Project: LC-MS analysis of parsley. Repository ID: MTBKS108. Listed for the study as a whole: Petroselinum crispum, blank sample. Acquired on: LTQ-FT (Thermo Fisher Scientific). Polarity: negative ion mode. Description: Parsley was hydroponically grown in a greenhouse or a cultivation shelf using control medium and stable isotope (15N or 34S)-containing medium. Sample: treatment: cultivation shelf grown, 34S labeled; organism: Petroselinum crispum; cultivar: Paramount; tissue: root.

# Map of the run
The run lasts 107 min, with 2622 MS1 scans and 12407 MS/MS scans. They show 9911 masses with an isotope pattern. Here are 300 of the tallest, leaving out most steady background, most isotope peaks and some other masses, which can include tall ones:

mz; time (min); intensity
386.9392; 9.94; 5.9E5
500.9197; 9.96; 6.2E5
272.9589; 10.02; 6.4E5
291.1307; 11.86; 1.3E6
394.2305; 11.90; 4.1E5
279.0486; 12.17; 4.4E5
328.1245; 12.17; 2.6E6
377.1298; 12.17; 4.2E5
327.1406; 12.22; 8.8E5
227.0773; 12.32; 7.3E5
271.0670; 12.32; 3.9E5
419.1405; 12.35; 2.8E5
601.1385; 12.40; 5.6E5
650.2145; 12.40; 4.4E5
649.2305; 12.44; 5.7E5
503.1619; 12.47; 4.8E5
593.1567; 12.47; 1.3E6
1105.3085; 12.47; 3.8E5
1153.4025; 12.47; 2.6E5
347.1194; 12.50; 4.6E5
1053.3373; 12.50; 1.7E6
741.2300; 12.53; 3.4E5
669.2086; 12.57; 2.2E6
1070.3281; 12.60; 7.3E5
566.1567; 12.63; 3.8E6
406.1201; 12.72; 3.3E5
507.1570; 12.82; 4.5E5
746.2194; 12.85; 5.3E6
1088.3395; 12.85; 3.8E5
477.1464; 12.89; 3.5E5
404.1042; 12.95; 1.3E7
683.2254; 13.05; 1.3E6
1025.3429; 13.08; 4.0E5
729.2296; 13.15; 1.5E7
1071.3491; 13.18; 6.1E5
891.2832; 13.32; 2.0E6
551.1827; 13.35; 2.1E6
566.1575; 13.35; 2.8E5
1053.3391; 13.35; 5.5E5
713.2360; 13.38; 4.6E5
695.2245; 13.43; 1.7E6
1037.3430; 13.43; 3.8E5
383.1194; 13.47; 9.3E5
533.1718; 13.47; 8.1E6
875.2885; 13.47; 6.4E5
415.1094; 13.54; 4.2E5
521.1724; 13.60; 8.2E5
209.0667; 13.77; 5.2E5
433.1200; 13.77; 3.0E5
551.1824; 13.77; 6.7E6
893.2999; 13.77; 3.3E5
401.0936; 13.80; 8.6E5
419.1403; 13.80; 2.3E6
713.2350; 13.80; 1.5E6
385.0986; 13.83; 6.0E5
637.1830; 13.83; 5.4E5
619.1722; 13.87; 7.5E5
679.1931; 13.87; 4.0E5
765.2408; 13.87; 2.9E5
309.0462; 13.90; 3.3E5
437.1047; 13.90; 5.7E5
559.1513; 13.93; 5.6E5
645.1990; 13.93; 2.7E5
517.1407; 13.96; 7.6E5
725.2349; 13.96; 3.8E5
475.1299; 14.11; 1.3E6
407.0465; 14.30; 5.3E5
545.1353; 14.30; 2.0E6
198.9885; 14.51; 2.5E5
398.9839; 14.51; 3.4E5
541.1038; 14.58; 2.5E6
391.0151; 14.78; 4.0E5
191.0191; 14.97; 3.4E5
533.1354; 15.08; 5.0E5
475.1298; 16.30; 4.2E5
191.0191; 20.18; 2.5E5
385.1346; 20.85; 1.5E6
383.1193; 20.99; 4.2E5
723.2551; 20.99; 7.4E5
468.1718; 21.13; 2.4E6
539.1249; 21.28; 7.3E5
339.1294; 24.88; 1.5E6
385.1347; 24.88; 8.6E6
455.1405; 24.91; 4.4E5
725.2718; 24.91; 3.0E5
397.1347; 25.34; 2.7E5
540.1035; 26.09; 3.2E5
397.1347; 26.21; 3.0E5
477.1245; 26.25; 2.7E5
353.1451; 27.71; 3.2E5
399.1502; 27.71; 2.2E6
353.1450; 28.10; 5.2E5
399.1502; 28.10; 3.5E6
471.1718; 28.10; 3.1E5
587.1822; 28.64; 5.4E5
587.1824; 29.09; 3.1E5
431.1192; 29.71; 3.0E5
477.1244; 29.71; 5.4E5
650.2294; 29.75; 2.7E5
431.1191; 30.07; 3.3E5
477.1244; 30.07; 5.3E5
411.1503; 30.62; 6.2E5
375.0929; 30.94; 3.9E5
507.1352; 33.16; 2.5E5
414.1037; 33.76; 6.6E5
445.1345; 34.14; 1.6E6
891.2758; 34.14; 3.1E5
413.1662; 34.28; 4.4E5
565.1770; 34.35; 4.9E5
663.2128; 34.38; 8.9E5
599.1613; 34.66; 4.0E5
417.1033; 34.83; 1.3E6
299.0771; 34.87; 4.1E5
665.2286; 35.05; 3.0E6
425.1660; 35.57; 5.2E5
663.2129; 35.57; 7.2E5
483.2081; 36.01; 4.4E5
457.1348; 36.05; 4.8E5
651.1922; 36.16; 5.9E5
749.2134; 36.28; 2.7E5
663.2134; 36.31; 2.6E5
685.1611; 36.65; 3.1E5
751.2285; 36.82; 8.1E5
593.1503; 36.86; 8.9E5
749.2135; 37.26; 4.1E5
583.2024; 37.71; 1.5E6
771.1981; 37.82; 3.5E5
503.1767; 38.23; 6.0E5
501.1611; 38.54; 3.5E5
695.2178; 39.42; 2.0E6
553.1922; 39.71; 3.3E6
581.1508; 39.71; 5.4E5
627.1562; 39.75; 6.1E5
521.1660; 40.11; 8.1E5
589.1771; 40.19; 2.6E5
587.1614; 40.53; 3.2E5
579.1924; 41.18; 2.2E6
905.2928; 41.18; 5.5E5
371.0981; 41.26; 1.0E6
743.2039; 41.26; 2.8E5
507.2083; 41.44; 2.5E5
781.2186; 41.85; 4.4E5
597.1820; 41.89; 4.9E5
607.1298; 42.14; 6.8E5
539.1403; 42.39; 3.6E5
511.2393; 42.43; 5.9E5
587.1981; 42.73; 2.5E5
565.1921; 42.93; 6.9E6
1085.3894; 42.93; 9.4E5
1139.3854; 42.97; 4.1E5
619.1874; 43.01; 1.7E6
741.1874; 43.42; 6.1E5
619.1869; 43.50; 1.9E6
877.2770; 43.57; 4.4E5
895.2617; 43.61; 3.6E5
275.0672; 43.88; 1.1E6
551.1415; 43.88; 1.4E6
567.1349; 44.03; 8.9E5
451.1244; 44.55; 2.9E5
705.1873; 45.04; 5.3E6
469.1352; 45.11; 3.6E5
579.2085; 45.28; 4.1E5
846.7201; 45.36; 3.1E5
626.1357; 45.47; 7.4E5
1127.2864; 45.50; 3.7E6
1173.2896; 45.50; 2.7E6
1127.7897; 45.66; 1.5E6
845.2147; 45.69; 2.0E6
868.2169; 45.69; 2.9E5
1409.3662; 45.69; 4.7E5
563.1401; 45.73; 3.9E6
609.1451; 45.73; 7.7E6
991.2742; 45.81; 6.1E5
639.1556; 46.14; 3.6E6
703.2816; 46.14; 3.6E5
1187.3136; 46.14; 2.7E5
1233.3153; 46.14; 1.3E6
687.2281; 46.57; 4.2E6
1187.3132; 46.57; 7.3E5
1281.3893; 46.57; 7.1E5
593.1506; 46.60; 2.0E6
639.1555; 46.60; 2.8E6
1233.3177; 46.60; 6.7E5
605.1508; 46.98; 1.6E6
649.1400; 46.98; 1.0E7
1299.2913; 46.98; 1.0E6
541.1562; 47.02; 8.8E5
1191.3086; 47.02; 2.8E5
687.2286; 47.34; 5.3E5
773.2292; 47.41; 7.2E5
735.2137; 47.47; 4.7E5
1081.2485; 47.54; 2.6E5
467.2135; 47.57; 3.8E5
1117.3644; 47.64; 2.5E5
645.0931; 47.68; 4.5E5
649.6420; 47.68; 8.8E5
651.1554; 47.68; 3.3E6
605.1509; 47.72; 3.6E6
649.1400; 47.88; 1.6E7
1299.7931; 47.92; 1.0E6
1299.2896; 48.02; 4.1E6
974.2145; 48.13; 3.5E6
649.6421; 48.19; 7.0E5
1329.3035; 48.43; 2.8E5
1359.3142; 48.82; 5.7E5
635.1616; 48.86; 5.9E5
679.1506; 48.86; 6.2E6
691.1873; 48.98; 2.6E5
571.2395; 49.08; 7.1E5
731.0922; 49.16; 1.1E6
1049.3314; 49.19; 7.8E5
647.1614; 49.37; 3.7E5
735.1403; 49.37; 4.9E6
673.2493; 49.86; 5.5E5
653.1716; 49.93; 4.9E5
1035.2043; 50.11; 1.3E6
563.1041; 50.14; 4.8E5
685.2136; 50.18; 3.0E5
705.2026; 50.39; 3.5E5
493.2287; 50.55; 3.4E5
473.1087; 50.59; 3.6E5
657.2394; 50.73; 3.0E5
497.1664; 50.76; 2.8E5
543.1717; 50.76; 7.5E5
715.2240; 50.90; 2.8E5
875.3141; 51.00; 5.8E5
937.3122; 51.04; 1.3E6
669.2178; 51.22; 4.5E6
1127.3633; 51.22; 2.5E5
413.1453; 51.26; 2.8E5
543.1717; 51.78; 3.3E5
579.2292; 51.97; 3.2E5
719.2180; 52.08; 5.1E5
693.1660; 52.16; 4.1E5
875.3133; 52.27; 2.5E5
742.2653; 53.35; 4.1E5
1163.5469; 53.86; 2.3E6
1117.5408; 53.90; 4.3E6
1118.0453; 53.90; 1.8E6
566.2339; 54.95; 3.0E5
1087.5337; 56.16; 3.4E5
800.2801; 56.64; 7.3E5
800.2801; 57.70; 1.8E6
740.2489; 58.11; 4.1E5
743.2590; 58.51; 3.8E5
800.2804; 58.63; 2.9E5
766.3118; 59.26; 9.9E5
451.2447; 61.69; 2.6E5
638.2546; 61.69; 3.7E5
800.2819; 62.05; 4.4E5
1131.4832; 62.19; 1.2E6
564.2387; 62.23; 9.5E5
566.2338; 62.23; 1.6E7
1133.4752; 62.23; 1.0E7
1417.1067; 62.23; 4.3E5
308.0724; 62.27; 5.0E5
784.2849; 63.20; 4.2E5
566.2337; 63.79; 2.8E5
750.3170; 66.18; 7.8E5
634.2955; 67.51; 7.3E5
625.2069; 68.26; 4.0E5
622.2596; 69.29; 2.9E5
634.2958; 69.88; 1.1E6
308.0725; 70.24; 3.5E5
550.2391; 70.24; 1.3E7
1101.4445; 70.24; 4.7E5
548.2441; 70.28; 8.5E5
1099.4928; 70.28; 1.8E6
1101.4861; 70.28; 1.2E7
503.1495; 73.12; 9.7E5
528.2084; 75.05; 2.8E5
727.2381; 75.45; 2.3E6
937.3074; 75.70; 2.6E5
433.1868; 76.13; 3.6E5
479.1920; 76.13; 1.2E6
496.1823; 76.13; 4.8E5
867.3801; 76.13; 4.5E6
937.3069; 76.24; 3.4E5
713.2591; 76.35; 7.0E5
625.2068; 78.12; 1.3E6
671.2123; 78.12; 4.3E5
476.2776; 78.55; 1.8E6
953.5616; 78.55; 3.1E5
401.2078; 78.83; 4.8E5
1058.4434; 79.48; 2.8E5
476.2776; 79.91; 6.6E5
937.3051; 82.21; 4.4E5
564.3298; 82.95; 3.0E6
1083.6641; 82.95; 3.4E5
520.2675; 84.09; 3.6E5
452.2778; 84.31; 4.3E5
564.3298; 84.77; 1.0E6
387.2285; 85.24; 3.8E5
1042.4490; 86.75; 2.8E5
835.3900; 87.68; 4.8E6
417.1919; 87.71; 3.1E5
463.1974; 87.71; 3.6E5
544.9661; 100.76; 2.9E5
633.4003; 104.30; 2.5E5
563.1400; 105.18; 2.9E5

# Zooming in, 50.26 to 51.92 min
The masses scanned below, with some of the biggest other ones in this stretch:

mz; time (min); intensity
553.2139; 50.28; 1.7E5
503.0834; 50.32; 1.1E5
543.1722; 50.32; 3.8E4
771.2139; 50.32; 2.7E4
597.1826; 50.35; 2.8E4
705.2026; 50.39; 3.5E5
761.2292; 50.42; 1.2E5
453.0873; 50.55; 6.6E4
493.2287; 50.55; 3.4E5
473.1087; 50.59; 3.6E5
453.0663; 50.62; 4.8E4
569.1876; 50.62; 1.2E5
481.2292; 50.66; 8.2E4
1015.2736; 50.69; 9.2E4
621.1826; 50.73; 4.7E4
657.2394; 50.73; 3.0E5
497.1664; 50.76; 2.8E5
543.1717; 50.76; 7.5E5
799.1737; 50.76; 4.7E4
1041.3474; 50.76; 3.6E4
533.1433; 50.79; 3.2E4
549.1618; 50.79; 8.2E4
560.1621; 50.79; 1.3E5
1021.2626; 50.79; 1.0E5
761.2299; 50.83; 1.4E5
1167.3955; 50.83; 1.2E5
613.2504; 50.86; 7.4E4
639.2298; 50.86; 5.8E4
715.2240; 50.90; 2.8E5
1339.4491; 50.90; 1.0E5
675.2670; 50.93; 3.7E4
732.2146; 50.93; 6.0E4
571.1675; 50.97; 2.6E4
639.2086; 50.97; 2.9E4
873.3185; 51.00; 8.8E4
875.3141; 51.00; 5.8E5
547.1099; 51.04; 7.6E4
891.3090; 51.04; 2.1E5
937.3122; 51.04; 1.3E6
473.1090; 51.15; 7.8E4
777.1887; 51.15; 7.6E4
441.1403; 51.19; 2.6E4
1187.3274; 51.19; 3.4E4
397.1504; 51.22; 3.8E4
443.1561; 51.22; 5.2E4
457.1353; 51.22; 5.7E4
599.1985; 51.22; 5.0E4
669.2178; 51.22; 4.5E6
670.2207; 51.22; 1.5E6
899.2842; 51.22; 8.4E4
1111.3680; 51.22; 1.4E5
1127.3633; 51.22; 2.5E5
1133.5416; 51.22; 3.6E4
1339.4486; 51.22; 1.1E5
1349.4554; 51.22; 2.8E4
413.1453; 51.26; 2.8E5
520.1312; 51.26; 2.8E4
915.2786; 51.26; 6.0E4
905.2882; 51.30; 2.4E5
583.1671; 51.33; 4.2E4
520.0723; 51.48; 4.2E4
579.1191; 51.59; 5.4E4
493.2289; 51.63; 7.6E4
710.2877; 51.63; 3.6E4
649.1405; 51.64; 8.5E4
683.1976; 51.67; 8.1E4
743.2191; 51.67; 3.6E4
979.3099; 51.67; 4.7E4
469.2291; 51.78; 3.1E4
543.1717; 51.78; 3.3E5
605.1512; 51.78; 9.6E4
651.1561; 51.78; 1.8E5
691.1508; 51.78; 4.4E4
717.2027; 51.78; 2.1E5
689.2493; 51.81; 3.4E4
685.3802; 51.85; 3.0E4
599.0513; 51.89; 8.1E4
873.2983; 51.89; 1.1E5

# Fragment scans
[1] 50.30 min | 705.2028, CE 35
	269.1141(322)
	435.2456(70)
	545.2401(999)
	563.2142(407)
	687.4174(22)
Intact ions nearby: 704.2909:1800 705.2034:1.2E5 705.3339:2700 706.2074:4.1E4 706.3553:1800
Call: Best ion formula, uncertain: C33H37O17-. A better scan would help confirm this.

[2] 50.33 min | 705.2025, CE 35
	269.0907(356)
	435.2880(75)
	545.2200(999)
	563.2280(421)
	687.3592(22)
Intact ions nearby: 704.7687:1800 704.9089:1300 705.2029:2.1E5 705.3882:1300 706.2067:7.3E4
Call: Ion C33H37O17-, likely [M-H]- of C33H38O17; structure open. A better scan would help confirm this.

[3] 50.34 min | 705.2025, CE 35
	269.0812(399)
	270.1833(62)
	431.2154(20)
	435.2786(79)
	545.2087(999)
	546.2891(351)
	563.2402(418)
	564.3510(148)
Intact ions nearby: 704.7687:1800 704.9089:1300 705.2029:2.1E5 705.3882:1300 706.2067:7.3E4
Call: Composition C33H37O17-; not identified further. A better scan would help confirm this. Much of the strong signal is not assigned to this ion.

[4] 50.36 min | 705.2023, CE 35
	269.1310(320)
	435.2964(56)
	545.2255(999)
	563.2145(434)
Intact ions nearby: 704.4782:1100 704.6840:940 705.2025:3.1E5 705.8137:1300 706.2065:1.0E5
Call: Composition C33H37O17-; not identified further. A better scan would help confirm this. Much of the strong signal is not assigned to this ion.

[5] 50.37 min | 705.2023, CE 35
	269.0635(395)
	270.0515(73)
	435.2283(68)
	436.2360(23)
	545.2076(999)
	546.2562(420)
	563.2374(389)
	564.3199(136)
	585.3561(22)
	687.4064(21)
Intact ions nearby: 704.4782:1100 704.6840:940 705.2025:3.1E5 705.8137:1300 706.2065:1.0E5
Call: Composition C33H37O17-; not identified further. A better scan would help confirm this. Much of the strong signal is not assigned to this ion.

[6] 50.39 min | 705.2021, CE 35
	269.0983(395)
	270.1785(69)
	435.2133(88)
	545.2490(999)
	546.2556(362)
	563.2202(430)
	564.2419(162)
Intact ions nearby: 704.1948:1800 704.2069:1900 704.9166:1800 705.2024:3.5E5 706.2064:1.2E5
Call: Composition C33H37O17-; not identified further. A better scan would help confirm this. Much of the strong signal is not assigned to this ion.

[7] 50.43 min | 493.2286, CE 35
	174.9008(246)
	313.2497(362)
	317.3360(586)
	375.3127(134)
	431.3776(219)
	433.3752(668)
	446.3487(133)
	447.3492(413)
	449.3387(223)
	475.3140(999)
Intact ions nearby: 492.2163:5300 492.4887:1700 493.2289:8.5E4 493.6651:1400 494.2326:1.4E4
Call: Composition C22H37O12-; not identified further. A better scan would help confirm this. Much of the strong signal is not assigned to this ion.

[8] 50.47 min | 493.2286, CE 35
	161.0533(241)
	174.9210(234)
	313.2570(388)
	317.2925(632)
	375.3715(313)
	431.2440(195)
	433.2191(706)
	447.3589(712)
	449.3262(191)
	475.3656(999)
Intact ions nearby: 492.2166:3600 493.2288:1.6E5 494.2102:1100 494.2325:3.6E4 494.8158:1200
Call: Composition C22H37O12-; not identified further. A better scan would help confirm this. Much of the strong signal is not assigned to this ion.

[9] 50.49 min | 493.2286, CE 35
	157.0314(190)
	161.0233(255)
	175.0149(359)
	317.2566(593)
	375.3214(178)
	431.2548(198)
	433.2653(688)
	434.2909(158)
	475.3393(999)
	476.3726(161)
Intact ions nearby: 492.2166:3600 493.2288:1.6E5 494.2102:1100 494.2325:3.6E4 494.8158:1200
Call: Composition C22H37O12-; not identified further. A better scan would help confirm this. Much of the strong signal is not assigned to this ion.

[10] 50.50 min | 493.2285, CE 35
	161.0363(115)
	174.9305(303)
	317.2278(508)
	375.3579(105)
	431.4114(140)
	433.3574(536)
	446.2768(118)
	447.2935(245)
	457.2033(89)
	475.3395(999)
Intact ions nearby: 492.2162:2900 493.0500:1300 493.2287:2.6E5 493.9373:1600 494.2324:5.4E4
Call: Composition C22H37O12-; not identified further. A better scan would help confirm this. Much of the strong signal is not assigned to this ion.

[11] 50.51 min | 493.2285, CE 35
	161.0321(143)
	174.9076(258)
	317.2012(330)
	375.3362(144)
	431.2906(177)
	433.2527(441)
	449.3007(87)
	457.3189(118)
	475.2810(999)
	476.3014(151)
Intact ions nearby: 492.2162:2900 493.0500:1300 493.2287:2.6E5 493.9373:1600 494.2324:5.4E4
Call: Composition C22H37O12-; not identified further. A better scan would help confirm this. Much of the strong signal is not assigned to this ion.

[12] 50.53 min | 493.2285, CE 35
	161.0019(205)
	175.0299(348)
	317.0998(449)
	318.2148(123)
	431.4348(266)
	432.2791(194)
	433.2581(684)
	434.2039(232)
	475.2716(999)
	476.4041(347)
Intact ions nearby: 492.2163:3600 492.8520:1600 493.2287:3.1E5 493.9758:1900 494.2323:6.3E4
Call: Composition C22H37O12-; not identified further. A better scan would help confirm this. Much of the strong signal is not assigned to this ion.

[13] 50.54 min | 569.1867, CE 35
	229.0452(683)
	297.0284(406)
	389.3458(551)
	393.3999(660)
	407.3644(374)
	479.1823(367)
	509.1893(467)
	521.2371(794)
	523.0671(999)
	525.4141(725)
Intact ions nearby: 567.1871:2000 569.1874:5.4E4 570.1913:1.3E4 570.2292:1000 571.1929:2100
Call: Best ion formula, uncertain: C26H33O14-. Much of the strong signal is not assigned to this ion.

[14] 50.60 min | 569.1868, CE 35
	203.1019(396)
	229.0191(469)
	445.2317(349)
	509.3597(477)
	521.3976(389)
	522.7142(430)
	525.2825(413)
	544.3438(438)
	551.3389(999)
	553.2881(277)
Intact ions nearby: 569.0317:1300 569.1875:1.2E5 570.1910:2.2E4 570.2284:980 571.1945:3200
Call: Best ion formula, uncertain: C26H33O14-. Much of the strong signal is not assigned to this ion.

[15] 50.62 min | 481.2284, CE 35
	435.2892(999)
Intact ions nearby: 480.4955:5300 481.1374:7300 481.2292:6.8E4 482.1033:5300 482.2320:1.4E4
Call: Best ion formula, uncertain: C21H37O12-. A better scan would help confirm this. Much of the strong signal is not assigned to this ion.

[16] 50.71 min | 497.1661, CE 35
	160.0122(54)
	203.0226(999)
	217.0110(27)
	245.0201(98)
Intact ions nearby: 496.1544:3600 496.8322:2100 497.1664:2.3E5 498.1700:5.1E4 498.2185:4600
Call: Composition C23H29O12-; not identified further. A better scan would help confirm this. Much of the strong signal is not assigned to this ion.

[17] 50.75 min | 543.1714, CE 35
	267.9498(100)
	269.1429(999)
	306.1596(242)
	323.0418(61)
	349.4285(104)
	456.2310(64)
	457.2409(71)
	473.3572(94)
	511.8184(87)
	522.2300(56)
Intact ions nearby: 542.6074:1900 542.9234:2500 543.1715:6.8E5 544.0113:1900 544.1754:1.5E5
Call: Elutes with scan 16, and together they fit one molecule, C23H30O12, as [M-H]- there and [M+HCOO]- here. The ion is then C24H31O14-.

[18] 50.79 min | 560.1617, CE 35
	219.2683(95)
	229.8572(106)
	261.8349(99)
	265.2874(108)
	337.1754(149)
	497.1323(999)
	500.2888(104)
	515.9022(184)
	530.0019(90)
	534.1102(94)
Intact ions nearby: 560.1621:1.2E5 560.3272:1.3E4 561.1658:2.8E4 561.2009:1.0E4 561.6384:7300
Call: Elutes with scan 16, and together they fit one molecule, C23H30O12, as [M-H]- there and [M+NO3]- here. Going by this scan only: Formula candidates: C23H30NO15-, score 0.39.

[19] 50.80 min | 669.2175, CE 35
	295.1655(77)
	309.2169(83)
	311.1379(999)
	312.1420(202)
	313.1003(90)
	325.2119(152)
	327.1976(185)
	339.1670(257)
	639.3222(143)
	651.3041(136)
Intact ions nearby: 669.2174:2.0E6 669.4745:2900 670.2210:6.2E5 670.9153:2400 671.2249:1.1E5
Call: Composition C34H37O14-; not identified further. A better scan would help confirm this. Much of the strong signal is not assigned to this ion.

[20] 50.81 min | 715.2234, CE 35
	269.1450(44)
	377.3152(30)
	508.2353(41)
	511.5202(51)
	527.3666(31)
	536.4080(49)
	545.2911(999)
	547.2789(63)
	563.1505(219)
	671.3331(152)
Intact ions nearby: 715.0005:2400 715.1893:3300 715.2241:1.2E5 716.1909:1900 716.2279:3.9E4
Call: Best ion formula, uncertain: C35H39O16-. This ion alone may not settle the call. Much of the strong signal is not assigned to this ion.

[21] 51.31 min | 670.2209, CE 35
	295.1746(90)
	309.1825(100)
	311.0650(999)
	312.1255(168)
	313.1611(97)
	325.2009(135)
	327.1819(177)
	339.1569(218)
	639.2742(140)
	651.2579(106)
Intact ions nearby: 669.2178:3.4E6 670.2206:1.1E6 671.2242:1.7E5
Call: Best ion formula, uncertain: C34H37O14-. What was isolated is the M+1 isotope of that ion.

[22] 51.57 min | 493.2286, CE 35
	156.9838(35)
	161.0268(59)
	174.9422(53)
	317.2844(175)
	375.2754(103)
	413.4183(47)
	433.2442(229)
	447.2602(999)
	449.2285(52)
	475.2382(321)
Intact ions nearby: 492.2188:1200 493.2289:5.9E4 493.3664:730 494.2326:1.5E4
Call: Best ion formula, uncertain: C22H37O12-. A better scan would help confirm this. Much of the strong signal is not assigned to this ion.

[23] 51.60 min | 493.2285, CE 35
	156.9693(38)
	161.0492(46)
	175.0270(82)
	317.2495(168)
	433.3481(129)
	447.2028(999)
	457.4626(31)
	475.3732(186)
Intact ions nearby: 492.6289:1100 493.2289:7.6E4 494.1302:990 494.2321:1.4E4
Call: Composition C22H37O12-; not identified further. This ion alone may not settle the call. Much of the strong signal is not assigned to this ion.

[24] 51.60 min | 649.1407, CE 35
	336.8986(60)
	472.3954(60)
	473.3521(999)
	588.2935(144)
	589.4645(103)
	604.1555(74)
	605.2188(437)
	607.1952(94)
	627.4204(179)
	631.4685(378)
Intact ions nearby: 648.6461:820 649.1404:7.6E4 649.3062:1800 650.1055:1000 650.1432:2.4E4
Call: Best ion formula, uncertain: C29H29O17-. Much of the strong signal is not assigned to this ion.

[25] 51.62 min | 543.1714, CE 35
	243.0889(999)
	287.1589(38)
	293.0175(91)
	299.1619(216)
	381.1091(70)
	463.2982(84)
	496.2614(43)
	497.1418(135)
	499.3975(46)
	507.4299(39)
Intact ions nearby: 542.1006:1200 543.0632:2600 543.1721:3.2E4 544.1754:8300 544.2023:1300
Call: Best ion formula, uncertain: C24H31O14-. A better scan would help confirm this.

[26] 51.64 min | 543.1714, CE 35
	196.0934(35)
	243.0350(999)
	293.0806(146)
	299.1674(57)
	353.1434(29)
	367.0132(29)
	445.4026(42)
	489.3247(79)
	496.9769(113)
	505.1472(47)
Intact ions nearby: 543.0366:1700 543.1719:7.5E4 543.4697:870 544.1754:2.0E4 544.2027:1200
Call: Best ion formula, uncertain: C24H31O14-. A better scan would help confirm this.

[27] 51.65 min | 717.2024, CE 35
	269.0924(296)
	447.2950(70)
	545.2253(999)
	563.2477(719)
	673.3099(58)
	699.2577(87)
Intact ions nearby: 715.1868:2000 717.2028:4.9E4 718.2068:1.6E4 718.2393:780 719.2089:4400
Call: Formula candidates: C26H43N2O17P2-, score 0.10.

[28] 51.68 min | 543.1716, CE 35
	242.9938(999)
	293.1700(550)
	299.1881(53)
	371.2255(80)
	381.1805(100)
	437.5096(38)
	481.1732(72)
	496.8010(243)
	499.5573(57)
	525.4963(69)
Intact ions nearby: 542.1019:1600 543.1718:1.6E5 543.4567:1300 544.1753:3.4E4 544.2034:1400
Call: Best ion formula, uncertain: C24H31O14-. A better scan would help confirm this.

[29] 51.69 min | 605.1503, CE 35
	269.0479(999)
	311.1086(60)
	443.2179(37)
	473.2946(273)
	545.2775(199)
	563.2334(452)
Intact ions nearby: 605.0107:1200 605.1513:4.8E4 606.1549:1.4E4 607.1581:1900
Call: Best ion formula, uncertain: C28H29O15-. A better scan would help confirm this.

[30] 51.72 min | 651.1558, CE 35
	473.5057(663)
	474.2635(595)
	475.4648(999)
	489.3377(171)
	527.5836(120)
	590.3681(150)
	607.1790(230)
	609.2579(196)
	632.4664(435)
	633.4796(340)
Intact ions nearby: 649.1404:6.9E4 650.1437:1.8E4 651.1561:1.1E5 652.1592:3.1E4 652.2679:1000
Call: Best ion formula, uncertain: C29H31O17-. This ion alone may not settle the call. Much of the strong signal is not assigned to this ion.

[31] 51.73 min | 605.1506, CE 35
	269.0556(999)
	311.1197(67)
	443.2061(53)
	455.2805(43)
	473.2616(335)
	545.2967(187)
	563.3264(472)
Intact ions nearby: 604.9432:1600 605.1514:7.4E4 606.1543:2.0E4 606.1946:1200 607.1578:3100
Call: Best ion formula, uncertain: C28H29O15-. A better scan would help confirm this. Much of the strong signal is not assigned to this ion.

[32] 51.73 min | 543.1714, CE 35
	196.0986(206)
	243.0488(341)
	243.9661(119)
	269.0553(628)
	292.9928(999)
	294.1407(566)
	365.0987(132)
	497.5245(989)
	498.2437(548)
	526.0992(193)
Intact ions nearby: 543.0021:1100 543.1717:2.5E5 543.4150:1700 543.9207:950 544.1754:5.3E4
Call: Best ion formula, uncertain: C24H31O14-. A better scan would help confirm this. Much of the strong signal is not assigned to this ion.

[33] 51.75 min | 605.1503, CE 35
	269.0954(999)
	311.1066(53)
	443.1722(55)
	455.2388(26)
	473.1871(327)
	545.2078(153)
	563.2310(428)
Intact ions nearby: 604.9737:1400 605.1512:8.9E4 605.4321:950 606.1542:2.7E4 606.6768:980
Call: Best ion formula, uncertain: C28H29O15-. A better scan would help confirm this.

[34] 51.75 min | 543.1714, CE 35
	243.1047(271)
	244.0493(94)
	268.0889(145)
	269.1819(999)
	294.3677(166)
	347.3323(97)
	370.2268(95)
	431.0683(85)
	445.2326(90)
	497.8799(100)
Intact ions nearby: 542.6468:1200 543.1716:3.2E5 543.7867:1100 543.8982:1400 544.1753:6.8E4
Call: Best ion formula, uncertain: C24H31O14-. A better scan would help confirm this. Much of the strong signal is not assigned to this ion.

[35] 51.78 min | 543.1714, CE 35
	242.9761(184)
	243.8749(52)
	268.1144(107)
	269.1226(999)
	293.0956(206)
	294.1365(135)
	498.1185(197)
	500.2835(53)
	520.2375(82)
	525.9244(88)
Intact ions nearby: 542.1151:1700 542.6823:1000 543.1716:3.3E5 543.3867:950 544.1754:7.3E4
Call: Best ion formula, uncertain: C24H31O14-. A better scan would help confirm this.

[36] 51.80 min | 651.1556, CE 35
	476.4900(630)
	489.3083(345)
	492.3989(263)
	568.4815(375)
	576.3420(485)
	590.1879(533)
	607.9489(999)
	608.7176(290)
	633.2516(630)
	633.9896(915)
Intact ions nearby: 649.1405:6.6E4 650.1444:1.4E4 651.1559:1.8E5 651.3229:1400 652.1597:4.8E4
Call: Best ion formula, uncertain: C29H31O17-. This ion alone may not settle the call. Much of the strong signal is not assigned to this ion.

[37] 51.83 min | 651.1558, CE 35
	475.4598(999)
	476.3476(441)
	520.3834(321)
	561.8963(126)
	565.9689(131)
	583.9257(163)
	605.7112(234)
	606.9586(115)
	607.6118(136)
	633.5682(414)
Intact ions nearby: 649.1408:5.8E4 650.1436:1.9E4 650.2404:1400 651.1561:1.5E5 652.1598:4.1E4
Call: Best ion formula, uncertain: C29H31O17-. This ion alone may not settle the call. Much of the strong signal is not assigned to this ion.

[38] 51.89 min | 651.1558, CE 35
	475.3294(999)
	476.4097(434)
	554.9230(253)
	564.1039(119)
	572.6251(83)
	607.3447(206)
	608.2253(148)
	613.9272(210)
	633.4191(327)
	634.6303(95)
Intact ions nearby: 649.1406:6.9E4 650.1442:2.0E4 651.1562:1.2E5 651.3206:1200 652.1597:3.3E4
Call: Best ion formula, uncertain: C29H31O17-. This ion alone may not settle the call. Much of the strong signal is not assigned to this ion.

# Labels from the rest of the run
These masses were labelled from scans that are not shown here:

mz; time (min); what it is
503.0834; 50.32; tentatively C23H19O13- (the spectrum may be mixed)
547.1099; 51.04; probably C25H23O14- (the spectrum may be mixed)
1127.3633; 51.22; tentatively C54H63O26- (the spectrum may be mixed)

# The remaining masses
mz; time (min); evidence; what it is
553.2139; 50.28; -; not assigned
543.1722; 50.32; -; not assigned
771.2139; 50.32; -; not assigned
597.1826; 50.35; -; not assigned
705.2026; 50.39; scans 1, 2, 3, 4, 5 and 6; probably C33H38O17 [M-H]-
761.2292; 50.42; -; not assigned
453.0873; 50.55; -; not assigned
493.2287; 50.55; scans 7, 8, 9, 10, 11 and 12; probably C22H37O12- (the spectrum may be mixed)
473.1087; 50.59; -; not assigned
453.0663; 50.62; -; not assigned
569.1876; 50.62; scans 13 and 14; tentatively C26H33O14- (the spectrum may be mixed)
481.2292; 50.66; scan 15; tentatively C21H37O12- (the spectrum may be mixed)
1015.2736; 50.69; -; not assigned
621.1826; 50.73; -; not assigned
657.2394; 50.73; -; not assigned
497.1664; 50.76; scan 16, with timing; probably [M-H]- of the molecule that gives 543.1717 (tentatively C23H30O12)
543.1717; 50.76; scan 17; tentatively C24H31O14- (the spectrum may be mixed), which with 497.1664, 533.1433 and 560.1621 fits [M+HCOO]- of C23H30O12
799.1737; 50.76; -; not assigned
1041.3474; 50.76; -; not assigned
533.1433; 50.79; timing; probably [M+Cl]- of the molecule that gives 543.1717 (tentatively C23H30O12)
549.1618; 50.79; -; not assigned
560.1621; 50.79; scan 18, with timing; probably [M+NO3]- of the molecule that gives 543.1717 (tentatively C23H30O12)
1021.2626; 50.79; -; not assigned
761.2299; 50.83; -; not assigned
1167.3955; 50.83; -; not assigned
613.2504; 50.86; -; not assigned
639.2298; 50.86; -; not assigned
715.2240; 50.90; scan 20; tentatively C35H39O16- (the spectrum may be mixed), which with 732.2146 and 1339.4491 fits [M+HCOO]- of C34H38O14
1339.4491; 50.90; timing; probably [2M-H]- of the molecule that gives 715.2240 (tentatively C34H38O14)
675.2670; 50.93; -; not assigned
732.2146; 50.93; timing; probably [M+NO3]- of the molecule that gives 715.2240 (tentatively C34H38O14)
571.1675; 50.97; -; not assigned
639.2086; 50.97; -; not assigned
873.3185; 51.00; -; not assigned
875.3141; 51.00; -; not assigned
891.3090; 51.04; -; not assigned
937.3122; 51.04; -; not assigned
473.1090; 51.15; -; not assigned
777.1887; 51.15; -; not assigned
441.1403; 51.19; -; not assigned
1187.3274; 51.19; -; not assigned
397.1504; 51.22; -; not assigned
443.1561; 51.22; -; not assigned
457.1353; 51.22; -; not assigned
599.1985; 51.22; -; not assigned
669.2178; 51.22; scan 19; probably C34H37O14- (the spectrum may be mixed)
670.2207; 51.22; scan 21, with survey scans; probably an isotope peak of 669.2178
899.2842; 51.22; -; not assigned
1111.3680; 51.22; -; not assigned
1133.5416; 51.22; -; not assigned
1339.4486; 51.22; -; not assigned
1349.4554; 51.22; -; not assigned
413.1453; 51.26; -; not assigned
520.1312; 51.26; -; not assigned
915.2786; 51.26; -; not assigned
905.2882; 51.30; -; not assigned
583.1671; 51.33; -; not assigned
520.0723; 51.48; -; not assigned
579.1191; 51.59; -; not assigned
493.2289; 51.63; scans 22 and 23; tentatively C22H37O12- (the spectrum may be mixed)
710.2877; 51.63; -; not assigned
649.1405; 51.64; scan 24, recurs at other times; tentatively C29H29O17- (the spectrum may be mixed) (perhaps background, or a peak's tail)
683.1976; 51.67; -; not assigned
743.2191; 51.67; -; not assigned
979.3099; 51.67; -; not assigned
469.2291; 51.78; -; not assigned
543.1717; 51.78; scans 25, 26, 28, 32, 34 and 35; tentatively C24H31O14-
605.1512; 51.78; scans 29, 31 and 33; tentatively C28H29O15-
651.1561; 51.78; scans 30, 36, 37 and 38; tentatively C29H31O17- (the spectrum may be mixed)
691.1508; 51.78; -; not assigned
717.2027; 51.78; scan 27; not assigned
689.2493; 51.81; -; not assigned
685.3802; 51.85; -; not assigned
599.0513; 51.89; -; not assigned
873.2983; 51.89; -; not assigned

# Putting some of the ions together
- At 50.76 min, 4 masses probably come from one molecule, C23H30O12: 543.1717 [M+HCOO]-, 497.1664 [M-H]-, 533.1433 [M+Cl]- and 560.1621 [M+NO3]-.
- At 50.90 min, 3 masses probably come from one molecule, C34H38O14: 715.2240 [M+HCOO]-, 732.2146 [M+NO3]- and 1339.4491 [2M-H]-.